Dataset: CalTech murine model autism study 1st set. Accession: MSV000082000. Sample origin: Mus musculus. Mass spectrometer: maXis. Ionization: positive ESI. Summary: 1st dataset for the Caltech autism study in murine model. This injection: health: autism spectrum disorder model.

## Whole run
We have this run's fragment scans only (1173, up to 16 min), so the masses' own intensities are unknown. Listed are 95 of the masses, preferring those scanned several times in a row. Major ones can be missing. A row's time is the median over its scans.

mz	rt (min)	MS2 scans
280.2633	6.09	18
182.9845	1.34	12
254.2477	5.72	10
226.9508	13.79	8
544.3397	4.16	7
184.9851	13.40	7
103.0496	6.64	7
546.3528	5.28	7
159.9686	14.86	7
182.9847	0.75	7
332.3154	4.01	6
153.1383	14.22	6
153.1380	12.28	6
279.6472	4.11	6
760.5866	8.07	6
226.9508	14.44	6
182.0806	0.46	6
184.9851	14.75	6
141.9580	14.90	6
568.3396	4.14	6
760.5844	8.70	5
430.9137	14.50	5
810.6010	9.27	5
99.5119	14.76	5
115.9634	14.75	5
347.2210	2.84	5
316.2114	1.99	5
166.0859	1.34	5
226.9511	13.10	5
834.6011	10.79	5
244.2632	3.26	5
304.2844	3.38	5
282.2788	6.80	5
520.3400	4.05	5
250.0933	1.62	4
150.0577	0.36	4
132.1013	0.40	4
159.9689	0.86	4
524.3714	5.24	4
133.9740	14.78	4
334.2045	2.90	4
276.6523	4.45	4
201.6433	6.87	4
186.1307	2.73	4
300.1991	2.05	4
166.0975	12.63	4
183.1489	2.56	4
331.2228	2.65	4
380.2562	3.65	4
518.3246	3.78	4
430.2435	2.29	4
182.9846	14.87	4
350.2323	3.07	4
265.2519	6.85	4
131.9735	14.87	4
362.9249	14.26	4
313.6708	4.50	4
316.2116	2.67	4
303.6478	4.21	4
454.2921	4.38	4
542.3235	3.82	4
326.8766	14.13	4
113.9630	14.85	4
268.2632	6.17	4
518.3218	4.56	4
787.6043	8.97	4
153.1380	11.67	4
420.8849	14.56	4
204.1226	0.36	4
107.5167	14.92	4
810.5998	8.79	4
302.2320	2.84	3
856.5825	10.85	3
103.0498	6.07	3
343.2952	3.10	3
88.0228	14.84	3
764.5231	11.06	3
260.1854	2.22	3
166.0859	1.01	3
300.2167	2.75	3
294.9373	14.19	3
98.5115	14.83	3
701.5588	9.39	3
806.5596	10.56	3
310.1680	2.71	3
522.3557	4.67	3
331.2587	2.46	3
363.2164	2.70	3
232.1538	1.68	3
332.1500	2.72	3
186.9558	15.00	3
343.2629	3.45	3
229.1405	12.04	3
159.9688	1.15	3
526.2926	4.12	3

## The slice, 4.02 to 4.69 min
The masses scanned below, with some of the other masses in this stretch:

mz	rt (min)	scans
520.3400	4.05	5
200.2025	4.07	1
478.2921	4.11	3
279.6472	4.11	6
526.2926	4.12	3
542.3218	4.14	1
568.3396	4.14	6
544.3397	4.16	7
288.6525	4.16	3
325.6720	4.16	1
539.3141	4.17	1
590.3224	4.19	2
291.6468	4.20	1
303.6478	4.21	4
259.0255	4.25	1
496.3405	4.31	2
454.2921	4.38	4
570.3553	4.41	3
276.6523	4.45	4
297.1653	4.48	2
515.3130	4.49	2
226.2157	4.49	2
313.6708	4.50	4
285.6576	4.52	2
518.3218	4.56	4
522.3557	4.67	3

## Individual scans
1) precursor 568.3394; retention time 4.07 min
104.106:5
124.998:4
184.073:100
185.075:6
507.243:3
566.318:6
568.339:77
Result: Level 3: LPC 22:6 | C30H50NO7P | [M+H]+.
Fragment ions: 104.106: C5H14NO+; 184.073: C5H15NO4P+; 568.339: C30H51NO7P+ precursor

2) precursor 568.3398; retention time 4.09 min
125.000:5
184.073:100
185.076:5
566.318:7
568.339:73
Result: The ion is C30H51NO7P+. Likely class: Glycerophospholipids.
Fragment ions: 125.000: C2H6O4P+; 184.073: C5H15NO4P+; 568.339: C30H51NO7P+ precursor

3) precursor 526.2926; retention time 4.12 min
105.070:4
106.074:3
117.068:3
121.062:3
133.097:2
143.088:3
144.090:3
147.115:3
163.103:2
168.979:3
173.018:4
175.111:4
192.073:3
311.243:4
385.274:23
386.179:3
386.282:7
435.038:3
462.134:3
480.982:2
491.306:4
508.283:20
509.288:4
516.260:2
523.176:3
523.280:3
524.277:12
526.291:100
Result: Fragments are those of a lysophosphatidylethanolamine. Mass fits LPE 22:6, C27H44NO7P, as [M+H]+.
Fragment ions: 105.070: C8H9+; 117.068: C9H9+; 175.111: C12H15O+; 385.274: C25H37O3+; 386.282: C21H41NO3P+; 508.283: C27H43NO6P+; 526.291: C27H45NO7P+ precursor

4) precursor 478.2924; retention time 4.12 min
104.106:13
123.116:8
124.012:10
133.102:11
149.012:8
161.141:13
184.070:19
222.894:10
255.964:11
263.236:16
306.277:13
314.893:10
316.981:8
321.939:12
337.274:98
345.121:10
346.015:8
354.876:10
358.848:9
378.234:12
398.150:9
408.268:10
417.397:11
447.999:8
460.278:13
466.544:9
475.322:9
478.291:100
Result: The ion is C23H45NO7P+. Likely class: Glycerophospholipids.
Fragment ions: 104.106: C5H14NO+; 123.116: C9H15+; 263.236: C18H31O+; 306.277: C20H36NO+; 337.274: C21H37O3+; 460.278: C23H43NO6P+; 478.291: C23H45NO7P+ precursor

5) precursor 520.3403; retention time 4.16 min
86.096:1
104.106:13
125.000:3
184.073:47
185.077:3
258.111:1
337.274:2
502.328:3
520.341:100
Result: LPC 18:2, C26H50NO7P, [M+H]+; lysophosphatidylcholine by its class-specific fragments. Double-bond position and branching are not determined.
Fragment ions: 104.106: C5H14NO+; 125.000: C2H6O4P+; 184.073: C5H15NO4P+; 502.328: C26H49NO6P+; 520.341: C26H51NO7P+ precursor

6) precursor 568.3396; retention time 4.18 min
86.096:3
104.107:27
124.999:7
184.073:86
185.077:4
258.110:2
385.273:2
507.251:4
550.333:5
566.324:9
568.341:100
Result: Lipid: LPC 22:6 (C30H50NO7P, [M+H]+).
Fragment ions: 104.107: C5H14NO+; 124.999: C2H6O4P+; 184.073: C5H15NO4P+; 568.341: C30H51NO7P+ precursor

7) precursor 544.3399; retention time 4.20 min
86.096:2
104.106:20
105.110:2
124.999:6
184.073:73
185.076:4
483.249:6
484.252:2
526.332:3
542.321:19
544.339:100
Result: LPC 20:4, C28H50NO7P, [M+H]+; lysophosphatidylcholine by its class-specific fragments. Double-bond position and branching are not determined.
Fragment ions: 104.106: C5H14NO+; 124.999: C2H6O4P+; 184.073: C5H15NO4P+; 544.339: C28H51NO7P+ precursor

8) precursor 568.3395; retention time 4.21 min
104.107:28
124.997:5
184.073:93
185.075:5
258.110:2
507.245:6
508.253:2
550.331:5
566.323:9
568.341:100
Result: Level 3: LPC 22:6 | C30H50NO7P | [M+H]+.
Fragment ions: 104.107: C5H14NO+; 184.073: C5H15NO4P+; 550.331: C30H49NO6P+; 568.341: C30H51NO7P+ precursor

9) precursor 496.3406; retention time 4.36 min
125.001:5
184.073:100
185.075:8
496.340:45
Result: The ion is C24H51NO7P+. Likely class: Glycerophospholipids.
Fragment ions: 184.073: C5H15NO4P+; 496.340: C24H51NO7P+ precursor

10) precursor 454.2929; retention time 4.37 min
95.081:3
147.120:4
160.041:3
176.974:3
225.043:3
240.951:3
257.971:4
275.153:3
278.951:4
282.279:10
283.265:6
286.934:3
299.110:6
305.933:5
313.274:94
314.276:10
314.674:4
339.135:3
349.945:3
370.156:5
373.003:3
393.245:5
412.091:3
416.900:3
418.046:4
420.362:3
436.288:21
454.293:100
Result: Lipid: LPE 16:0 (C21H44NO7P, [M+H]+).
Fragment ions: 282.279: C18H36NO+; 313.274: C19H37O3+; 454.293: C21H45NO7P+ precursor

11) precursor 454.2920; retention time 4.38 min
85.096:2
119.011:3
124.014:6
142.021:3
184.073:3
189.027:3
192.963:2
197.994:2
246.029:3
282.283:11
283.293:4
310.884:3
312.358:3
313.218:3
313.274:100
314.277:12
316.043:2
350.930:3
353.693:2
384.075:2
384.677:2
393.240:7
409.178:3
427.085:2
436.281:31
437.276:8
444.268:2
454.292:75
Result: LPE 16:0, C21H44NO7P, [M+H]+; lysophosphatidylethanolamine by its class-specific fragments.
Fragment ions: 313.274: C19H37O3+; 393.240: C19H38O6P+; 436.281: C21H43NO6P+; 454.292: C21H45NO7P+ precursor

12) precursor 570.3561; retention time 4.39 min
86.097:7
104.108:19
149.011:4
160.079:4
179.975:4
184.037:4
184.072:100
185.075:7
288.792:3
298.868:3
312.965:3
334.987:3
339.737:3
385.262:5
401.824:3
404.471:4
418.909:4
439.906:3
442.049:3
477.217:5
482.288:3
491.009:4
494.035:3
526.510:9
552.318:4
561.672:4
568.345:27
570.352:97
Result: Level 3: LPC 22:5 | C30H52NO7P | [M+H]+.
Fragment ions: 86.097: C5H12N+; 184.072: C5H15NO4P+; 570.352: C30H53NO7P+ precursor

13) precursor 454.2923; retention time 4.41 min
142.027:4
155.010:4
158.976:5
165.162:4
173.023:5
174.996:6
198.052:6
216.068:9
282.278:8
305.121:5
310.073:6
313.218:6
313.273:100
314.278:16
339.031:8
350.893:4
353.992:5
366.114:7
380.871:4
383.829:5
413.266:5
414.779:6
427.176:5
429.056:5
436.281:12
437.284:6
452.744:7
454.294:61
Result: Lipid: LPE 16:0 (C21H44NO7P, [M+H]+).
Fragment ions: 165.162: C12H21+; 198.052: C5H13NO5P+; 282.278: C18H36NO+; 313.273: C19H37O3+; 413.266: C19H42O7P+; 436.281: C21H43NO6P+; 454.294: C21H45NO7P+ precursor

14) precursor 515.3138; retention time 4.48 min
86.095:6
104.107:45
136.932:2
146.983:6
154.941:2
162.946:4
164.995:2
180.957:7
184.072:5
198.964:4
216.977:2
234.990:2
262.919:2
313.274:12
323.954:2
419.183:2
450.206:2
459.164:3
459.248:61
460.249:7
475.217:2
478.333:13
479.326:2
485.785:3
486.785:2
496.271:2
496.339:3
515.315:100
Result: Mass differences fit C4H8 to 459.248. By mass alone: 104.107 C5H14NO+, 86.095 C5H12N+. Commonly read as 104.107 (choline), though other structures fit.

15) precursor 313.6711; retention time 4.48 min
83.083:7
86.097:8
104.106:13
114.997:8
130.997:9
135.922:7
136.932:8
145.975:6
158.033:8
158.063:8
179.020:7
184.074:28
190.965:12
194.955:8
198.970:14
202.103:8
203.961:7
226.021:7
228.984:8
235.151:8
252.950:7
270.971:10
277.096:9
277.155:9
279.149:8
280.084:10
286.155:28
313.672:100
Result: By mass alone: 104.106 C5H14NO+, 86.097 C5H12N+. Commonly read as 104.106 (choline), though other structures fit.

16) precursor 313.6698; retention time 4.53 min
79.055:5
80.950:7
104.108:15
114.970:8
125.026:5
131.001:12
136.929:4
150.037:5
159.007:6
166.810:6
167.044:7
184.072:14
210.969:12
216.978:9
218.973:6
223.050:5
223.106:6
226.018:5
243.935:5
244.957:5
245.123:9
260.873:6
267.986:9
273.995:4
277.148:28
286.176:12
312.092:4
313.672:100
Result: By mass alone: 104.108 C5H14NO+, 79.055 C6H7+. Commonly read as 104.108 (choline), though other structures fit.

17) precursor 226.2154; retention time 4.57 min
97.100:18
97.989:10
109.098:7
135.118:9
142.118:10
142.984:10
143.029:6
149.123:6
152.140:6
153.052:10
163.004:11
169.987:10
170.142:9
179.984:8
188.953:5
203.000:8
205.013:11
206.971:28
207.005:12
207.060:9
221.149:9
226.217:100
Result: Best ion formula, uncertain: C14H28NO+. This scan alone may not settle the call.

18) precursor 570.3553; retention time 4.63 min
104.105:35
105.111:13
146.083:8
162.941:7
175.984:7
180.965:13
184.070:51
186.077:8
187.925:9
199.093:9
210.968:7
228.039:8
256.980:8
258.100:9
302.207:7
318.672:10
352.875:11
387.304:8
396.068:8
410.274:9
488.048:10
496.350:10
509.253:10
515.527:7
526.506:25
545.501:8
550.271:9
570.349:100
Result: C30H53NO7P+; most likely C30H52NO7P as [M+H]+. No structure assigned.

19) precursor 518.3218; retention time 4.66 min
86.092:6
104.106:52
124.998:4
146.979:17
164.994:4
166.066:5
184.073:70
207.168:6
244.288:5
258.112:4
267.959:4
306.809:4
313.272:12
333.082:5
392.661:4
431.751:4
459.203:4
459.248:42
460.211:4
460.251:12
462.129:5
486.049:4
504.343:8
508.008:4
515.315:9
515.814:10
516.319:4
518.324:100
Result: Mass differences fit C3H9N to 459.248. By mass alone: 104.106 C5H14NO+. Commonly read as 104.106 (choline), though other structures fit. Formula candidates: C24H50NNaO7P+ 0.40. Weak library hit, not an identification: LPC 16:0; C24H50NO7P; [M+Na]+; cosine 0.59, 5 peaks.

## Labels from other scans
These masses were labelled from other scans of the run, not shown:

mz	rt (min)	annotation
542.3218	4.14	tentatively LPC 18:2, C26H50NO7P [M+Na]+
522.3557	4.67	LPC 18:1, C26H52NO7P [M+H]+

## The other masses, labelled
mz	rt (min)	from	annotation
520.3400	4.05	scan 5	LPC 18:2, C26H50NO7P [M+H]+
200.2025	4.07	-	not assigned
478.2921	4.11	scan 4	C23H45NO7P+
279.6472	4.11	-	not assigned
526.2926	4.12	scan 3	LPE 22:6, C27H44NO7P [M+H]+
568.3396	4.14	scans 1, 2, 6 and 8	LPC 22:6, C30H50NO7P [M+H]+
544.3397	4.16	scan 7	LPC 20:4, C28H50NO7P [M+H]+
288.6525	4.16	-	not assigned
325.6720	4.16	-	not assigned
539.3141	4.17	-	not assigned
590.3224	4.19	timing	probably [M+Na]+ of the molecule that gives 568.3396 (LPC 22:6)
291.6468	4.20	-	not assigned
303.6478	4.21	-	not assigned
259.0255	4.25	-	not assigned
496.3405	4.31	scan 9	C24H51NO7P+
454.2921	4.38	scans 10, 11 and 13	LPE 16:0, C21H44NO7P [M+H]+
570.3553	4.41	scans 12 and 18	LPC 22:5, C30H52NO7P [M+H]+
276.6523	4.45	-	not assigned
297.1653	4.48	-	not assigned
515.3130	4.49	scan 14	not assigned
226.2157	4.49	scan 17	tentatively C14H28NO+
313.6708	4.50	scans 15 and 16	not assigned
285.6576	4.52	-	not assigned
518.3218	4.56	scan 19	not assigned

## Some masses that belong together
- At 4.14 min, 2 masses probably come from one molecule, LPC 22:6 (C30H50NO7P): 568.3396 [M+H]+ and 590.3224 [M+Na]+.